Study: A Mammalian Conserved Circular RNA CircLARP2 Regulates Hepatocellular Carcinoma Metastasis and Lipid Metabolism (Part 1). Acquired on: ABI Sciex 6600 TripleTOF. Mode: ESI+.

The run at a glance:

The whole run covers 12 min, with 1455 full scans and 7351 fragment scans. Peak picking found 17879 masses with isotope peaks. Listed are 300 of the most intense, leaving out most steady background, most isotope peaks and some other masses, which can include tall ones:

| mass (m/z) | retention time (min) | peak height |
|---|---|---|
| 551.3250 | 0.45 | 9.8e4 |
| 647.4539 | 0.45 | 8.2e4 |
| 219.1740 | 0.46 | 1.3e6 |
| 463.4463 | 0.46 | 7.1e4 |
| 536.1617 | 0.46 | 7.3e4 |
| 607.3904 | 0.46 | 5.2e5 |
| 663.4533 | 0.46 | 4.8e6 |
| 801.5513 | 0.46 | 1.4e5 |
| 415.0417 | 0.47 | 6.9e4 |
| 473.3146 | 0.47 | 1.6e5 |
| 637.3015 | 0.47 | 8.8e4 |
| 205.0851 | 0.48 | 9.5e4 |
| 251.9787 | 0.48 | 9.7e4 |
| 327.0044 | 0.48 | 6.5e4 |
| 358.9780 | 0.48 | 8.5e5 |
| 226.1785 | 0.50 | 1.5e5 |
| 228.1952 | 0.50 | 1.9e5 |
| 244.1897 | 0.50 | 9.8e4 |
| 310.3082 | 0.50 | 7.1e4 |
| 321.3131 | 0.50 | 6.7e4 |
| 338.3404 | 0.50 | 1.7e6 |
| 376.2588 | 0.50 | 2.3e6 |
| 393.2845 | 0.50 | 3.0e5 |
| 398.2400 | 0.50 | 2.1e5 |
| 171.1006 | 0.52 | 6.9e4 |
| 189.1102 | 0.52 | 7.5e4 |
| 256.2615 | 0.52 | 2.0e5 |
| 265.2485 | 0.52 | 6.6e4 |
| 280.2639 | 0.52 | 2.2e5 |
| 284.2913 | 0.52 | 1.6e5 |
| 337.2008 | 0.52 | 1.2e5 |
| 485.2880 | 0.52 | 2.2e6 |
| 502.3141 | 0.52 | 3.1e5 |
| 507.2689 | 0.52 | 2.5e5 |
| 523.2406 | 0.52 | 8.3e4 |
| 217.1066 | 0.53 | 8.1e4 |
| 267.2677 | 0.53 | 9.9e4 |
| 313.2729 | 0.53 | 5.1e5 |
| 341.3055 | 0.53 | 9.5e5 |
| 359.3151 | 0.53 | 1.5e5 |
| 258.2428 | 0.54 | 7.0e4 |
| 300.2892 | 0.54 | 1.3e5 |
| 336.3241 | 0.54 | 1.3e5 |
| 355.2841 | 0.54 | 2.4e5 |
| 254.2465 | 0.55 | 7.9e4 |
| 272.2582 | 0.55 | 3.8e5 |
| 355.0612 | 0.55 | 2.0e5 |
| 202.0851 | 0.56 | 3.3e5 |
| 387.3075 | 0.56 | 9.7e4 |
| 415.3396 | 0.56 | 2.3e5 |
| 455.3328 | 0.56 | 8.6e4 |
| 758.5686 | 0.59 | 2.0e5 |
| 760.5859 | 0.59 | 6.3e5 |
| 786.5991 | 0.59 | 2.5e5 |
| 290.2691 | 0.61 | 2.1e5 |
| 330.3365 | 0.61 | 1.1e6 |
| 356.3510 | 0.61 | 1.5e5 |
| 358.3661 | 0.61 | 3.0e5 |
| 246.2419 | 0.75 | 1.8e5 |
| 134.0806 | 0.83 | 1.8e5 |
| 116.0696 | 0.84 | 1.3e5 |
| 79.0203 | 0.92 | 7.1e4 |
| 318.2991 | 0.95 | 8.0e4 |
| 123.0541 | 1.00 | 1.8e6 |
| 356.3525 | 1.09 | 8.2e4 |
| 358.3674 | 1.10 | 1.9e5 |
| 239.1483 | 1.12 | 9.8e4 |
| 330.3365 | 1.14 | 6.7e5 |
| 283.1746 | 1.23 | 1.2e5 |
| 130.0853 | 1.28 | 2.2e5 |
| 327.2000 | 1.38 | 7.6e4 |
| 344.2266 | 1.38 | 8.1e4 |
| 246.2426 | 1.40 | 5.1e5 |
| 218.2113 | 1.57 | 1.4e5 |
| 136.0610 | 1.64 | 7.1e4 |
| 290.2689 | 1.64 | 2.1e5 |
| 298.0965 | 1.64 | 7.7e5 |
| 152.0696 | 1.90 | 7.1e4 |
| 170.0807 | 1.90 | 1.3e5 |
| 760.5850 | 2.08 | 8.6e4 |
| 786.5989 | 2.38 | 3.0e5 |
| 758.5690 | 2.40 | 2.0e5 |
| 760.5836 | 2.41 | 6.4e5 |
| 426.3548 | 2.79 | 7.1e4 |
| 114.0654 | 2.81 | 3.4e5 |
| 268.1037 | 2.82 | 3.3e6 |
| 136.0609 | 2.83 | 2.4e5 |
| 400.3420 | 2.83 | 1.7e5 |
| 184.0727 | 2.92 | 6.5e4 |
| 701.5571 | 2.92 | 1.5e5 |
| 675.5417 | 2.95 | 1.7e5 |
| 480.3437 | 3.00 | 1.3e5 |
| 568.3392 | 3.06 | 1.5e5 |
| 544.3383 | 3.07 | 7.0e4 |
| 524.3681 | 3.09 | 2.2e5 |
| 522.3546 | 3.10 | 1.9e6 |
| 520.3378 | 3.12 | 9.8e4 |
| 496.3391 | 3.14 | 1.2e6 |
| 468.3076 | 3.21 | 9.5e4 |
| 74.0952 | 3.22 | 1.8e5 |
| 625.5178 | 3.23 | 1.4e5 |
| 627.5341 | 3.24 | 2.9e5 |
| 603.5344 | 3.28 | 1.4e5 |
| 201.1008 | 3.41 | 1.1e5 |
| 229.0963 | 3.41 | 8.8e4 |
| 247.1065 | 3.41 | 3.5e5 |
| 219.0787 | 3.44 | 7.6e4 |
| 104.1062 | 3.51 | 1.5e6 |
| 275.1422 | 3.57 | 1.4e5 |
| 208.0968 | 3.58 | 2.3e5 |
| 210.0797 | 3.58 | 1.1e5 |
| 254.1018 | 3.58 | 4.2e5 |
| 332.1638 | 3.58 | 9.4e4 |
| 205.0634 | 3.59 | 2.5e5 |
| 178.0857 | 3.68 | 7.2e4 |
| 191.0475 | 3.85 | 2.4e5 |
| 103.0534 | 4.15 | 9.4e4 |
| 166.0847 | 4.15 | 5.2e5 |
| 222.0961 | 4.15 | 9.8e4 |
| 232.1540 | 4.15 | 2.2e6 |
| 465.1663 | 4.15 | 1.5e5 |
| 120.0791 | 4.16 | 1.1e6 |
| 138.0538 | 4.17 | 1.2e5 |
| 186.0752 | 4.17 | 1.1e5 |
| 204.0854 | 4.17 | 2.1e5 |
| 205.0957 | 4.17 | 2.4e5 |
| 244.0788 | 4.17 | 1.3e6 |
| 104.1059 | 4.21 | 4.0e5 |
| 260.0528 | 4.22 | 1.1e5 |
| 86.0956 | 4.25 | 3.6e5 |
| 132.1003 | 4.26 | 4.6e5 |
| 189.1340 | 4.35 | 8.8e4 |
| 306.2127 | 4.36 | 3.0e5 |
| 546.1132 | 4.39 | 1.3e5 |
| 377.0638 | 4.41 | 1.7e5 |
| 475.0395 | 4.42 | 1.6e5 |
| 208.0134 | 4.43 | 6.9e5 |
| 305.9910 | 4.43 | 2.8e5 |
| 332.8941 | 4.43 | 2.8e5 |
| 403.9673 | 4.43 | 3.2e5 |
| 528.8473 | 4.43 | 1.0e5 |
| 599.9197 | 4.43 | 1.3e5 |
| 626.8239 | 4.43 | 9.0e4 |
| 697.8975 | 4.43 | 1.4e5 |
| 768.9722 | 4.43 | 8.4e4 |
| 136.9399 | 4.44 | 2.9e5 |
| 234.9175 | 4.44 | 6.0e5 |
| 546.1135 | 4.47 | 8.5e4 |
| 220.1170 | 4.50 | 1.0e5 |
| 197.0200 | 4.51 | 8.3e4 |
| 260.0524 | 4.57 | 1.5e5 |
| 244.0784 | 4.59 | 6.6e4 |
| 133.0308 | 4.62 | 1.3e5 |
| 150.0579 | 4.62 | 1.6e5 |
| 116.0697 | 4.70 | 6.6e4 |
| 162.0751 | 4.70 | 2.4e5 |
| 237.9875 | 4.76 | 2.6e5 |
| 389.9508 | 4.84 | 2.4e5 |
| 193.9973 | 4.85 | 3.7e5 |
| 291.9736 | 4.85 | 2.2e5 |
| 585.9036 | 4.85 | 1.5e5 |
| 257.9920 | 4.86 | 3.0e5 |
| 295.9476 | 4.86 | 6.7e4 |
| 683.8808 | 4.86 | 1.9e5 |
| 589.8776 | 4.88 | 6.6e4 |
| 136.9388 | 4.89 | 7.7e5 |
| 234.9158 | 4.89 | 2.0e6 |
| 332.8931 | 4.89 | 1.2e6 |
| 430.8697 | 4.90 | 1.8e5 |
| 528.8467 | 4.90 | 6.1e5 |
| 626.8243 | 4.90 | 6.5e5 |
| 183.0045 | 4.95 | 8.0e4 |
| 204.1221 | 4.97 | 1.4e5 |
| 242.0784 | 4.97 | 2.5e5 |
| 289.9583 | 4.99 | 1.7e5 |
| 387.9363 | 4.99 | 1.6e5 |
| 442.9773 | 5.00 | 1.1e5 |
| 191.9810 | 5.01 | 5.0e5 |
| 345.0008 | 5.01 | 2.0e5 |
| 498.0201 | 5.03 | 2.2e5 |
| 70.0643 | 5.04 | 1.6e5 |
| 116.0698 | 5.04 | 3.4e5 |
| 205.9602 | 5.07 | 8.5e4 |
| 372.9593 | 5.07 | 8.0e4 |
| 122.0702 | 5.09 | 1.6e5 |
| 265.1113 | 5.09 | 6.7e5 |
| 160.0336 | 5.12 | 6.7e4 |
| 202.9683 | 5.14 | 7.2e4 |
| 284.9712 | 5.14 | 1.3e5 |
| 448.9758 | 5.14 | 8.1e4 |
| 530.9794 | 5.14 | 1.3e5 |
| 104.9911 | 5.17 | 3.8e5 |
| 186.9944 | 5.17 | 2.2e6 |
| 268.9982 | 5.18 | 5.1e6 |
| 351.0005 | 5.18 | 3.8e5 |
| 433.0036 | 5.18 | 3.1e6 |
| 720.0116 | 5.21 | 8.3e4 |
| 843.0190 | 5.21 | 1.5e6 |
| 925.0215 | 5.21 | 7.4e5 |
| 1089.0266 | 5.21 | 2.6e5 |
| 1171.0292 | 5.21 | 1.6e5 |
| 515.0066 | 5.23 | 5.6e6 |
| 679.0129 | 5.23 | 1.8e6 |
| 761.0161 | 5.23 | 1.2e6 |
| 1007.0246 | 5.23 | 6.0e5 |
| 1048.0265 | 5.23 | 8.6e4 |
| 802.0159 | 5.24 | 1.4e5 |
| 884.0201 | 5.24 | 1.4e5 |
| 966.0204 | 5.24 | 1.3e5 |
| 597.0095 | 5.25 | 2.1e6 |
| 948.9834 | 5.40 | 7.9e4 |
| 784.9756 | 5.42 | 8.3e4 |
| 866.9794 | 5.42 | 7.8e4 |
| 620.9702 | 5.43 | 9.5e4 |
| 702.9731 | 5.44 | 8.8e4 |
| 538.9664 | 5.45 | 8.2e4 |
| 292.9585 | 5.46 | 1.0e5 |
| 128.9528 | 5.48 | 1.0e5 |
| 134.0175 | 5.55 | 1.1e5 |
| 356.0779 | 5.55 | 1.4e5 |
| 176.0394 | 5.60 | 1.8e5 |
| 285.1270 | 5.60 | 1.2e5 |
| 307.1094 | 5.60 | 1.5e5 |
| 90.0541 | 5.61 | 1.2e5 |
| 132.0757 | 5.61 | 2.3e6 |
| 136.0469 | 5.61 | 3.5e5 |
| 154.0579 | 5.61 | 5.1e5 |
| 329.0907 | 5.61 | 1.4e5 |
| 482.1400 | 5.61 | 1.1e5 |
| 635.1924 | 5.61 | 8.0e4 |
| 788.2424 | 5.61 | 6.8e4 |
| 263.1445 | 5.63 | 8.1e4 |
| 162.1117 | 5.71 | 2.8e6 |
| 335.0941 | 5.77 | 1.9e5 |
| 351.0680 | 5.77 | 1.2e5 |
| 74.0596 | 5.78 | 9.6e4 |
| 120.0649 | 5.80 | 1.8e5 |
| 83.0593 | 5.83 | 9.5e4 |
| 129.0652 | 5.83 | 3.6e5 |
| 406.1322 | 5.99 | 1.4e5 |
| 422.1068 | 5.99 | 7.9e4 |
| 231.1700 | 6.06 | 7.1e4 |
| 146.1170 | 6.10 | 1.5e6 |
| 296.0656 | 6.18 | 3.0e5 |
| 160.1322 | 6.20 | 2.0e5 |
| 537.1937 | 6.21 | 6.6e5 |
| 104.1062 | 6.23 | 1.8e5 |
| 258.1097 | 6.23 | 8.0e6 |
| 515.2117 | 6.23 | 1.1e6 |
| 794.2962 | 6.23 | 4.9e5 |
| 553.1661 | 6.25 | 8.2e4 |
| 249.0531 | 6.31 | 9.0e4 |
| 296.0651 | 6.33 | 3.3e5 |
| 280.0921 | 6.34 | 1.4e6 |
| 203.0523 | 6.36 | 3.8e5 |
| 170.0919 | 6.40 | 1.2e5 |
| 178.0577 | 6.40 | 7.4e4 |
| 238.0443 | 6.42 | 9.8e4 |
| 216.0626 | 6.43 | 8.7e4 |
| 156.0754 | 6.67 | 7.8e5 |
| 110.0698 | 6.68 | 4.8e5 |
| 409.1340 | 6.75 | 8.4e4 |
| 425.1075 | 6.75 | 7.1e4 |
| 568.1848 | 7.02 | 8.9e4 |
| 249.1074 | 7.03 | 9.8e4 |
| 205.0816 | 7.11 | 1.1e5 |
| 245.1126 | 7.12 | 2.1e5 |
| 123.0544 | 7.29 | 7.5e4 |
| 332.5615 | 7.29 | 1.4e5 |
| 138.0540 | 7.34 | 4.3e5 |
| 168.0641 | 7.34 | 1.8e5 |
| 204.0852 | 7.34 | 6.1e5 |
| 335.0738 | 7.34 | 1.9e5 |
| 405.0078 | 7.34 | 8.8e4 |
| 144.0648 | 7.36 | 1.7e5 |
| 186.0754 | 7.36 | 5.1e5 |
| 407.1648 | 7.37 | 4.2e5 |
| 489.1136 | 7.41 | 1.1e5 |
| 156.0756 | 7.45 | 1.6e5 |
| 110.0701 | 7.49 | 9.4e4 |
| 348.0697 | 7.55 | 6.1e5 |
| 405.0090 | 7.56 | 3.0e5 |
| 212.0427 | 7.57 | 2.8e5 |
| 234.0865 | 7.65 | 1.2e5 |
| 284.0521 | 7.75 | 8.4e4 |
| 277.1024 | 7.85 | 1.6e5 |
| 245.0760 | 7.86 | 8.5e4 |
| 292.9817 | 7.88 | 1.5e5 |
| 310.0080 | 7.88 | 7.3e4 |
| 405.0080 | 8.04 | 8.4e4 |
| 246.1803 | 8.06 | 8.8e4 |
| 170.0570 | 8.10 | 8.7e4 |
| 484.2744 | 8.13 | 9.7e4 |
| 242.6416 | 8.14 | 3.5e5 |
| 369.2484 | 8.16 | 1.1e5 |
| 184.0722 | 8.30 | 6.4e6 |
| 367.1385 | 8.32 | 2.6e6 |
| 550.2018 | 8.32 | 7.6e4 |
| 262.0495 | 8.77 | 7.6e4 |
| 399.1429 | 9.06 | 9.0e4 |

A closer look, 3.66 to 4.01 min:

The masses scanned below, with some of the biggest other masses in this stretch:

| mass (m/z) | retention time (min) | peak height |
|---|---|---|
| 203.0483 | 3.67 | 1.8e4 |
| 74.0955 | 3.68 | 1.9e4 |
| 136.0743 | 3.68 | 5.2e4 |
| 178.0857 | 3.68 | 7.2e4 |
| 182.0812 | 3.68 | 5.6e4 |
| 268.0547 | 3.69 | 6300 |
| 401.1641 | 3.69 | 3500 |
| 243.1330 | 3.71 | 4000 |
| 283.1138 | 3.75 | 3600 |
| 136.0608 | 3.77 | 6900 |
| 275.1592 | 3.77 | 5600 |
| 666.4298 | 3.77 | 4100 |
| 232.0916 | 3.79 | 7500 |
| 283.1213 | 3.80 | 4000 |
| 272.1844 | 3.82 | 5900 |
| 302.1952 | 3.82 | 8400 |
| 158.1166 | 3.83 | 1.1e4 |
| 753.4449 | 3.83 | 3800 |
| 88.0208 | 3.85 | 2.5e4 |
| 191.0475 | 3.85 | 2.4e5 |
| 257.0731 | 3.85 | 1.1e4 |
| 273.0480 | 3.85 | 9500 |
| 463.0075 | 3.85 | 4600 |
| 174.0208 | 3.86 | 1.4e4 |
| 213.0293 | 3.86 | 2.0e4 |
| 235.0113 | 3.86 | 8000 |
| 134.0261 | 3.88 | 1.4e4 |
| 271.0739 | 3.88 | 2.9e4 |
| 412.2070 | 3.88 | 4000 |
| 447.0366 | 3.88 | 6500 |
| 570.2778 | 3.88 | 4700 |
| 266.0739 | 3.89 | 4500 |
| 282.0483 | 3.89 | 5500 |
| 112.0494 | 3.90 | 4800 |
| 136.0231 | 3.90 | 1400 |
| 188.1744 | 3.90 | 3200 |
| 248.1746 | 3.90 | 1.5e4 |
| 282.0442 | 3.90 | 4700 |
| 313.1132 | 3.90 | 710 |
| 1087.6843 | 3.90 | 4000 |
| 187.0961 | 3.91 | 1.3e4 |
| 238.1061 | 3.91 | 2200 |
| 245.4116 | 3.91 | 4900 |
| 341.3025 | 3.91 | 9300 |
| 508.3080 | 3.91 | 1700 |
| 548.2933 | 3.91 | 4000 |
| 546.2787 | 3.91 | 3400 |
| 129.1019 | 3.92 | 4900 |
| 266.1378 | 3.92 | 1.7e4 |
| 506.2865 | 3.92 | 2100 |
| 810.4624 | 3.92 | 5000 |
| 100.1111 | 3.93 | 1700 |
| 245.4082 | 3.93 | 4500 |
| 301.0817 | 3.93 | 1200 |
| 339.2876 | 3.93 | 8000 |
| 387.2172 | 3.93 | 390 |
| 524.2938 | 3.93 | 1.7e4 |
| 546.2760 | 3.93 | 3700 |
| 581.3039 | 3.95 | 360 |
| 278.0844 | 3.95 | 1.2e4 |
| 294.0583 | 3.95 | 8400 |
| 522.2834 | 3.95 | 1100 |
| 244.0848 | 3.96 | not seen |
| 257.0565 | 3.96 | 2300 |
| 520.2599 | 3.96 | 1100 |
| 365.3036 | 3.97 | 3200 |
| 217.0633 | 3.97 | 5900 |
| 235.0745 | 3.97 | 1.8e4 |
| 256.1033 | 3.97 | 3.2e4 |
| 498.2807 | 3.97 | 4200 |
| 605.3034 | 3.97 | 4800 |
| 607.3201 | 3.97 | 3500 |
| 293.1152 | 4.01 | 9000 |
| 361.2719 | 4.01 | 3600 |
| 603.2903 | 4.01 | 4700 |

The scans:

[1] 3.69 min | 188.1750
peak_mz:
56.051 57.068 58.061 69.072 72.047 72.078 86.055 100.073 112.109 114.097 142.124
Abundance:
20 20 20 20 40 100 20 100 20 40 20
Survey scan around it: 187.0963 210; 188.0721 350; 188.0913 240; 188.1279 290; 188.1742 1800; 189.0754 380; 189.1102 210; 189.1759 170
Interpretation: Ion formula C9H22N3O+; adduct and structure open. This scan alone may not settle the call. Much of the strong signal is not assigned to this ion.

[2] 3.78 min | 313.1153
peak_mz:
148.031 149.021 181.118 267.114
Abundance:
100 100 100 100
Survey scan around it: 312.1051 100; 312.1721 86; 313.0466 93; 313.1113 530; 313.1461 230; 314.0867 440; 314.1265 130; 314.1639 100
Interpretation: Tentative composition C12H22KN2O5+. This ion alone may not settle the call.

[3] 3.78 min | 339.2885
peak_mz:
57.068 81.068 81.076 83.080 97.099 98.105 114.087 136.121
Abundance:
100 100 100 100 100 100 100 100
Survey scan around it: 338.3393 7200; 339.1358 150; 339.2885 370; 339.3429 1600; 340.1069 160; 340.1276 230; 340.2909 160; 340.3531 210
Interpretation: Ion formula C21H39O3+; adduct and structure open. This scan alone may not settle the call. Much of the strong signal is not assigned to this ion. The spectrum may be mixed.

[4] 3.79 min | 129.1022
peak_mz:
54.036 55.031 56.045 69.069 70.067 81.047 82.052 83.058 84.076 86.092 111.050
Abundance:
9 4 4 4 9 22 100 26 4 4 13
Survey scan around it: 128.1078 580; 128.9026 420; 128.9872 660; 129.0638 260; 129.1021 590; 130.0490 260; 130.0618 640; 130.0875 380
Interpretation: Tentative composition C6H13N2O+. (p = 0.71) The spectrum may be mixed.
Peak assignments:
69.069: C5H9+

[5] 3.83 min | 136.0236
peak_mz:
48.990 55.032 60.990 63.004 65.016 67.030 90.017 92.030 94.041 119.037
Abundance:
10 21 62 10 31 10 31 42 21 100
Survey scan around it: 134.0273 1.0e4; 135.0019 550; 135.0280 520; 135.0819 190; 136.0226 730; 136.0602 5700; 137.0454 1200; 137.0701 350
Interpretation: Tentative composition C4H8NO2S+. What was isolated is the M+2 isotope of that ion. The spectrum may be mixed.

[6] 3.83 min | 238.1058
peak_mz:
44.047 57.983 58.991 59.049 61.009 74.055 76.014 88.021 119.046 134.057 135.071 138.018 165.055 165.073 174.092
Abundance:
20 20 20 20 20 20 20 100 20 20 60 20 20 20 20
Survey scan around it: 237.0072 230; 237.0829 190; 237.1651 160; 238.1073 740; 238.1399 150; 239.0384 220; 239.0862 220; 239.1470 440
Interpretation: Ion formula C12H16NO4+; adduct and structure open. This scan alone may not settle the call. Much of the strong signal is not assigned to this ion.

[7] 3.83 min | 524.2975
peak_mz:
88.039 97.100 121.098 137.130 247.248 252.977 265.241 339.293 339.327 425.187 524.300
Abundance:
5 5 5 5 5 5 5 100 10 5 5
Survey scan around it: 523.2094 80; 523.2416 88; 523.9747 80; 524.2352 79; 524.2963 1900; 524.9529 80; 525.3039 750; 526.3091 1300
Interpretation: Ion formula C24H47NO9P+; adduct and structure open. This scan alone may not settle the call.

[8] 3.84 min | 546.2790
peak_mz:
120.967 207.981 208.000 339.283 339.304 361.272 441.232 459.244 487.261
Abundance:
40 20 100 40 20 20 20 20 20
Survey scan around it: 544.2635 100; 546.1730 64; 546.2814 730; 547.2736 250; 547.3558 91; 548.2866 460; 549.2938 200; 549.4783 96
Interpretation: A weak lead: LPS 18:1, C24H46NO9P, [M+Na]+. (p = 0.51).
Peak assignments:
120.967: C2H2O4P+

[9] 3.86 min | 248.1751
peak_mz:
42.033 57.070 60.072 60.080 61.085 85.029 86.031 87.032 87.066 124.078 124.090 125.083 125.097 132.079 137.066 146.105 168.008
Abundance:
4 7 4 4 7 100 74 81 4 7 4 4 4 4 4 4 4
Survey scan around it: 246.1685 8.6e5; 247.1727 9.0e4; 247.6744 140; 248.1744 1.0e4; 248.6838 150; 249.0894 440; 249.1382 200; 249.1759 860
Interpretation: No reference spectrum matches. No confident formula. Small ions: 57.070 C4H9+.

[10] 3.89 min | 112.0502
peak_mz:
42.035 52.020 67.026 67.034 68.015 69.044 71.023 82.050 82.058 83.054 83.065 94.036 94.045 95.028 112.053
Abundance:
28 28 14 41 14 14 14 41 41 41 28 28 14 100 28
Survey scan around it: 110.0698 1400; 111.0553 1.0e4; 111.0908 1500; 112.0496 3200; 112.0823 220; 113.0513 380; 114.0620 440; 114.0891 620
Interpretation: Ion C4H6N3O+, likely [M+H]+ of C4H5N3O; structure open. Much of the strong signal is not assigned to this ion.

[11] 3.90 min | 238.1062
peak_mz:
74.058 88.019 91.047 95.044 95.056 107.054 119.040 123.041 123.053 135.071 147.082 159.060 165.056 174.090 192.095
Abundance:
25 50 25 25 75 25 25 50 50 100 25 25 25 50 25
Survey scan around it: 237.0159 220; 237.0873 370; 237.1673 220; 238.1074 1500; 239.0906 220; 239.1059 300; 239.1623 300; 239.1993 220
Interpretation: Tentative composition C12H16NO4+. This scan alone may not settle the call. Much of the strong signal is not assigned to this ion.

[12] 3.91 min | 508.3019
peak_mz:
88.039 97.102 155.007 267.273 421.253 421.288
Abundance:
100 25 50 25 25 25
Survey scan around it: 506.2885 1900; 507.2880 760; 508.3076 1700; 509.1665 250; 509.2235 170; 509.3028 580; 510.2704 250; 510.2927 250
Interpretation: A weak lead: LPS 18:0, C24H48NO9P, [M+H-H2O]+. (p = 0.60).
Peak assignments:
88.039: C3H6NO2+
97.102: C7H13+

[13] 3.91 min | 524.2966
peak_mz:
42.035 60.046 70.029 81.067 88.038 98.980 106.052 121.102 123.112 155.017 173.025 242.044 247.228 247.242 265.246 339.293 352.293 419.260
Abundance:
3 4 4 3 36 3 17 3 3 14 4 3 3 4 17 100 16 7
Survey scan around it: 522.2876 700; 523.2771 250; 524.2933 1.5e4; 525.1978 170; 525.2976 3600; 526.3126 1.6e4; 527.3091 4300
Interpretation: Comes out with scan 8, and together they fit one molecule, C24H46NO9P, as [M+Na]+ there and [M+H]+ here. The ion is then C24H47NO9P+.

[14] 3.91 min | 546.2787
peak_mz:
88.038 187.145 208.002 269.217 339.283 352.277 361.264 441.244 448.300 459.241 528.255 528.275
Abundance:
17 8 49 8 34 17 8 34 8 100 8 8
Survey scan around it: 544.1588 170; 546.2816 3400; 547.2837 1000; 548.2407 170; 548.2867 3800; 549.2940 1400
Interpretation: Ion formula C24H46NNaO9P+; adduct and structure open.

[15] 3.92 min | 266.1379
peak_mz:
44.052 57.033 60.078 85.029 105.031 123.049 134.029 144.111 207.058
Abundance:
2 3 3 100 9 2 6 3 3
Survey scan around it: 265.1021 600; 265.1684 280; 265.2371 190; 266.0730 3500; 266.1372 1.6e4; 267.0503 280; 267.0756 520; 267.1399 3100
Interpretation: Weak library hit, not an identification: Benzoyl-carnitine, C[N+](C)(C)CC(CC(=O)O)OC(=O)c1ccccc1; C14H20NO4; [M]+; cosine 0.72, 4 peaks. Formula candidates: C14H20NO4+, score 0.57. Small ions: 85.029 C4H5O2+.

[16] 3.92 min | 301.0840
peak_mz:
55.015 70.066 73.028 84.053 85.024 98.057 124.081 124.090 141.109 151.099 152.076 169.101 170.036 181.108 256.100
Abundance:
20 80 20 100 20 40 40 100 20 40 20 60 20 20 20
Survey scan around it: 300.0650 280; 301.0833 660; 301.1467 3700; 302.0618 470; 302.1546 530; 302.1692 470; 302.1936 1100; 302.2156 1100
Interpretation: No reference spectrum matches. No confident formula. Small ions: 73.028 C3H5O2+, 70.066 C4H8N+. Often a marker: 70.066 (proline immonium); isomers are possible. The spectrum may be mixed.

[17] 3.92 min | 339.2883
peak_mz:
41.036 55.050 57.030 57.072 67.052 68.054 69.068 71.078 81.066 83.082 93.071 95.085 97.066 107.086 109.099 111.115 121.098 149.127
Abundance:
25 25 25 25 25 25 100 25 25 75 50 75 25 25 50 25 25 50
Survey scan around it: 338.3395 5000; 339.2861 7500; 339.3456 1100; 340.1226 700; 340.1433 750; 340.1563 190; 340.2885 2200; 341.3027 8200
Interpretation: Ion formula C21H39O3+; adduct and structure open. May be an in-source fragment. Much of the strong signal is not assigned to this ion.

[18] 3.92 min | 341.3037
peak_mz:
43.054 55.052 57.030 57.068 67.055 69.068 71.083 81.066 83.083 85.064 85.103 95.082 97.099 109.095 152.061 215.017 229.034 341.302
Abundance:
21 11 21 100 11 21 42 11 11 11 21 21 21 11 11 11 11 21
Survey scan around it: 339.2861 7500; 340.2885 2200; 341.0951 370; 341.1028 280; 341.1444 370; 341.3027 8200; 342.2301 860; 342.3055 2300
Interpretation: Ion formula C21H41O3+; adduct and structure open. This scan alone may not settle the call.

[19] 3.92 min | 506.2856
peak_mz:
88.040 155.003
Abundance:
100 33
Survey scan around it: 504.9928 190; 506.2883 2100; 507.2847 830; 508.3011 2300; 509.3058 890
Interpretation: A weak lead: LPS 18:1, C24H46NO9P, [M+H-H2O]+. This scan alone may not settle the call. (p = 0.70).
Peak assignments:
88.040: C3H6NO2+

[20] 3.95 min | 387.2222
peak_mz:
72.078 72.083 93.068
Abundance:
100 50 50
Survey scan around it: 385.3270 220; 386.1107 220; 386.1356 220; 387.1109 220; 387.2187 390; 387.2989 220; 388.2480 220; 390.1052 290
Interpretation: Ion formula C17H31N4O6+; adduct and structure open. This scan alone may not settle the call. Much of the strong signal is not assigned to this ion. The spectrum may be mixed.

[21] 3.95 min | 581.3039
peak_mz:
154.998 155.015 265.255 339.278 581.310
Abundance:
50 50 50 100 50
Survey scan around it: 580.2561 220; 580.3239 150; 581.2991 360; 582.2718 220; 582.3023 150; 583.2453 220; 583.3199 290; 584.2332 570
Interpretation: A weak lead: LPI 18:1, C27H51O12P, [M+H-H2O]+. This scan alone may not settle the call. (p = 0.51)

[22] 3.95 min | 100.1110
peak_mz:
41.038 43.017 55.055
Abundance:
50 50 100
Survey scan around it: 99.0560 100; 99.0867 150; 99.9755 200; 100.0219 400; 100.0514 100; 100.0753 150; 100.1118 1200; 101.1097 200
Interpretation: Tentative composition C6H14N+. (p = 0.77).
Peak assignments:
41.038: C3H5+
55.055: C4H7+

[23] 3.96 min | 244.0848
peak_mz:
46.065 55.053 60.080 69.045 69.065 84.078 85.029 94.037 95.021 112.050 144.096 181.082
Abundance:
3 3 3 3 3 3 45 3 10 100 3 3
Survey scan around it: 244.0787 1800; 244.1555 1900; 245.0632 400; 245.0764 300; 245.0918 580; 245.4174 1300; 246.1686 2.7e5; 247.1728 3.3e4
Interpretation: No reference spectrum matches. Formula candidates: C10H15ClN3O2+, score 0.25. Small ions: 85.029 C4H5O2+. Often a marker: 85.029 (the acylcarnitine marker); isomers are possible.

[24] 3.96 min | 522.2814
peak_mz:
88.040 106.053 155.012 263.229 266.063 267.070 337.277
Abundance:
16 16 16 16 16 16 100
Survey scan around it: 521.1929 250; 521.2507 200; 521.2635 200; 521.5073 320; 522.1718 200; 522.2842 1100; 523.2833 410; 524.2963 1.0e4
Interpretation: Tentative composition C24H45NO9P+. The call may need more than this one scan.

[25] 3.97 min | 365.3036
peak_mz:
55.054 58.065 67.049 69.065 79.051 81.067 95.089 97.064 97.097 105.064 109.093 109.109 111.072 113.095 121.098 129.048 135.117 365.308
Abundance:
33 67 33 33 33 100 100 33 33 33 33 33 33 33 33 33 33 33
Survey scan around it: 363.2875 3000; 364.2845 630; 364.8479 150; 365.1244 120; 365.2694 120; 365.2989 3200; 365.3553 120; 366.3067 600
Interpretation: Tentative composition C23H41O3+. This scan alone may not settle the call. Much of the strong signal is not assigned to this ion.

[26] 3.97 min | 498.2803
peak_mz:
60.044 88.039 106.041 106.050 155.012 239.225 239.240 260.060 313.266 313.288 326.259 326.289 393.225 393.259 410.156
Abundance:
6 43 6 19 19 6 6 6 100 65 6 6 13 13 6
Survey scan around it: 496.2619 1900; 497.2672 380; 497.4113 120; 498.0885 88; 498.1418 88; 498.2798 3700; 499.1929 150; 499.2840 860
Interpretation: A weak lead: LPS 16:0, C22H44NO9P, [M+H]+. (p = 0.50).
Peak assignments:
60.044: C2H6NO+
88.039: C3H6NO2+
106.050: C3H8NO3+
393.225: C22H33O6+

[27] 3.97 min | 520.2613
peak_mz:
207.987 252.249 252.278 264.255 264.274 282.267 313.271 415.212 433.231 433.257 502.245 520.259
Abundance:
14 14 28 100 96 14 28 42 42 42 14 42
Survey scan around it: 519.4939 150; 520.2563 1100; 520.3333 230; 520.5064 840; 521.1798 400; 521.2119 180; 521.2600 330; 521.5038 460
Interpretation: Comes out with scan 26, and the two masses fit one molecule, C22H44NO9P, as [M+H]+ there and [M+Na]+ here. The ion is then C22H44NNaO9P+.

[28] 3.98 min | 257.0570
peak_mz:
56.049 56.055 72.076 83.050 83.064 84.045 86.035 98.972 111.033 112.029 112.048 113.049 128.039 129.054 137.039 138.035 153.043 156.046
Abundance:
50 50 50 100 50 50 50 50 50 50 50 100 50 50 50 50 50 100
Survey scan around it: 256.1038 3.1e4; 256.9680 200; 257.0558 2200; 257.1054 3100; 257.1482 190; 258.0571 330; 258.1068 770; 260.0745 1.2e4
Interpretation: Ion C8H14N2NaO4S+, likely [M+Na]+ of C8H14N2O4S; structure open. (p = 0.89) Likely class: Carboxylic acids and derivatives. This ion alone may not settle the call. The spectrum may be mixed.
Peak assignments:
56.049: C3H6N+
83.050: C5H7O+
84.045: C4H6NO+
129.054: C6H9O3+
137.039: C6H10NaS+
138.035: C5H9NNaS+
156.046: C5H11NNaOS+

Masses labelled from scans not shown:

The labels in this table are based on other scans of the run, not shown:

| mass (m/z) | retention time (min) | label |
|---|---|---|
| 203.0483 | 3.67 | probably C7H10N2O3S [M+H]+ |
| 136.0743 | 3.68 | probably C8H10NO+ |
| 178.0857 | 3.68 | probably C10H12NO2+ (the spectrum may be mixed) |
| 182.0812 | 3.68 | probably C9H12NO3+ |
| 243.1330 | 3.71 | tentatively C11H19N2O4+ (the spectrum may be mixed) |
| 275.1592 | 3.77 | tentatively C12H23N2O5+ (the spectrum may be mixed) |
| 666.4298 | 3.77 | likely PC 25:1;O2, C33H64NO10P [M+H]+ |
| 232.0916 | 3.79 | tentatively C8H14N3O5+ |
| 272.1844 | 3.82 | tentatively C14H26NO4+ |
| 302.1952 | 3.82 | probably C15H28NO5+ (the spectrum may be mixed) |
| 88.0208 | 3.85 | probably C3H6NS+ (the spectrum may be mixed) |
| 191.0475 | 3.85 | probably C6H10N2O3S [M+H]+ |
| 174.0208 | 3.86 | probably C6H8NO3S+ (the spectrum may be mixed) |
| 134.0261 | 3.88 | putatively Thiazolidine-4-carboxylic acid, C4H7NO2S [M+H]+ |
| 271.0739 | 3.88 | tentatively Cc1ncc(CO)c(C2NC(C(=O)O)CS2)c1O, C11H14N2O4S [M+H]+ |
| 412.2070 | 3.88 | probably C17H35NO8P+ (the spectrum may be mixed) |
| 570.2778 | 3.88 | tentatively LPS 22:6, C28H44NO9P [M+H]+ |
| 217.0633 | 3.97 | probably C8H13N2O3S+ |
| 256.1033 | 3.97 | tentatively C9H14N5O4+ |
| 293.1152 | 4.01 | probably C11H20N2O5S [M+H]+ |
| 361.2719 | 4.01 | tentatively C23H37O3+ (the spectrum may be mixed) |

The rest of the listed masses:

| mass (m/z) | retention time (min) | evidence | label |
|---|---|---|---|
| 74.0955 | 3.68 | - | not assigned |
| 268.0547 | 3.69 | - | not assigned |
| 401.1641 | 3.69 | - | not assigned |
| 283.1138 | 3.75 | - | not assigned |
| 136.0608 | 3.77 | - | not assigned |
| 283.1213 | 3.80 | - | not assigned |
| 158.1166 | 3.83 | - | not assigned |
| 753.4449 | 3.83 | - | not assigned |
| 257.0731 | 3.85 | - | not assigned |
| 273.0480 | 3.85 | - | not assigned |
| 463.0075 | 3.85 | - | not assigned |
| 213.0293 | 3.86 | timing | probably [M+Na]+ of the molecule that gives 191.0475 (C6H10N2O3S) |
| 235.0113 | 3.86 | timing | probably [M+2Na-H]+ of the molecule that gives 191.0475 (C6H10N2O3S) |
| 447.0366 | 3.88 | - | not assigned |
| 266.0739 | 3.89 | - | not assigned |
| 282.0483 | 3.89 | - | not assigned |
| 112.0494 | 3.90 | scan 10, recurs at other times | probably C4H5N3O [M+H]+ (the spectrum may be mixed) (perhaps background, or a peak's tail) |
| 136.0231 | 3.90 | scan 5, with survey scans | probably an isotope peak of 134.0261 |
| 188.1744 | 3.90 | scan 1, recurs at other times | probably C9H22N3O+ (the spectrum may be mixed) (perhaps background, or a peak's tail) |
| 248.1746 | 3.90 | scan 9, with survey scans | probably an isotope peak of 246.1697 |
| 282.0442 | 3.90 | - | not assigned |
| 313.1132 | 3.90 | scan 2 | tentatively C12H22KN2O5+ |
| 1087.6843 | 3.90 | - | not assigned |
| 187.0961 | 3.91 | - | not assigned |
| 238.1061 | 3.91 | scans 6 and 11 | probably C12H16NO4+ (the spectrum may be mixed) |
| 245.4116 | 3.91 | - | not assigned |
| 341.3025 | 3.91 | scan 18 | probably C21H41O3+ |
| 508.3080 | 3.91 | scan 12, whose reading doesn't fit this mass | not assigned |
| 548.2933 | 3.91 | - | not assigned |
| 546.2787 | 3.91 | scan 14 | probably C24H46NNaO9P+ |
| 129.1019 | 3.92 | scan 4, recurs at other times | tentatively C6H13N2O+ (the spectrum may be mixed) (perhaps background, or a peak's tail) |
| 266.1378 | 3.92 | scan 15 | not assigned |
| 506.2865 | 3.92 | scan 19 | tentatively LPS 18:1, C24H46NO9P [M+H-H2O]+ |
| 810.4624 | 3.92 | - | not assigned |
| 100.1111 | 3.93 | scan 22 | tentatively C6H14N+ |
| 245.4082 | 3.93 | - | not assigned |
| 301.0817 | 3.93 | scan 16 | not assigned |
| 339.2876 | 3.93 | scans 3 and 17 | probably C21H39O3+ (the spectrum may be mixed) |
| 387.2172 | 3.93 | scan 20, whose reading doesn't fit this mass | not assigned |
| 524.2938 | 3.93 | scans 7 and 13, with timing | probably [M+H]+ of the molecule that gives 546.2760 (tentatively LPS 18:1) |
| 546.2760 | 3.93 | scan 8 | tentatively LPS 18:1, C24H46NO9P [M+Na]+ |
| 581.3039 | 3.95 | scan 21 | tentatively LPI 18:1, C27H51O12P [M+H-H2O]+ |
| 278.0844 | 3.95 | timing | probably [M+Na]+ of the molecule that gives 256.1033 (tentatively C9H13N5O4) |
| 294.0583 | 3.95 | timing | probably [M+K]+ of the molecule that gives 256.1033 (tentatively C9H13N5O4) |
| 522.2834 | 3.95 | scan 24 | tentatively C24H45NO9P+ |
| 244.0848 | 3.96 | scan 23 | not assigned |
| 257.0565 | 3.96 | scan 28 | probably C8H14N2O4S [M+Na]+ (the spectrum may be mixed) |
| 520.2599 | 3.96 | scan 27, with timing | probably [M+Na]+ of the molecule that gives 498.2807 (tentatively LPS 16:0) |
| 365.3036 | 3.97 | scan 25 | tentatively C23H41O3+ (the spectrum may be mixed) |
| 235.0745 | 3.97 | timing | probably [M+H]+ of the molecule that gives 257.0565 (C8H14N2O4S) |
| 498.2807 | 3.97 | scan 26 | tentatively LPS 16:0, C22H44NO9P [M+H]+ |
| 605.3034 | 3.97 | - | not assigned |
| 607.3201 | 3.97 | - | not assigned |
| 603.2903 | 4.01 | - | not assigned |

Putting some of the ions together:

- At 3.85 min, 3 masses probably come from one molecule, C6H10N2O3S: 191.0475 [M+H]+, 213.0293 [M+Na]+ and 235.0113 [M+2Na-H]+.
- At 3.93 min, 2 masses probably come from one molecule, tentatively LPS 18:1 (C24H46NO9P): 546.2760 [M+Na]+ and 524.2938 [M+H]+.
- At 3.96 min, 2 masses probably come from one molecule, C8H14N2O4S: 257.0565 [M+Na]+ and 235.0745 [M+H]+.
- At 3.97 min, 2 masses probably come from one molecule, tentatively LPS 16:0 (C22H44NO9P): 498.2807 [M+H]+ and 520.2599 [M+Na]+.
- At 3.97 min, 3 masses probably come from one molecule, C9H13N5O4: 256.1033 [M+H]+, 278.0844 [M+Na]+ and 294.0583 [M+K]+.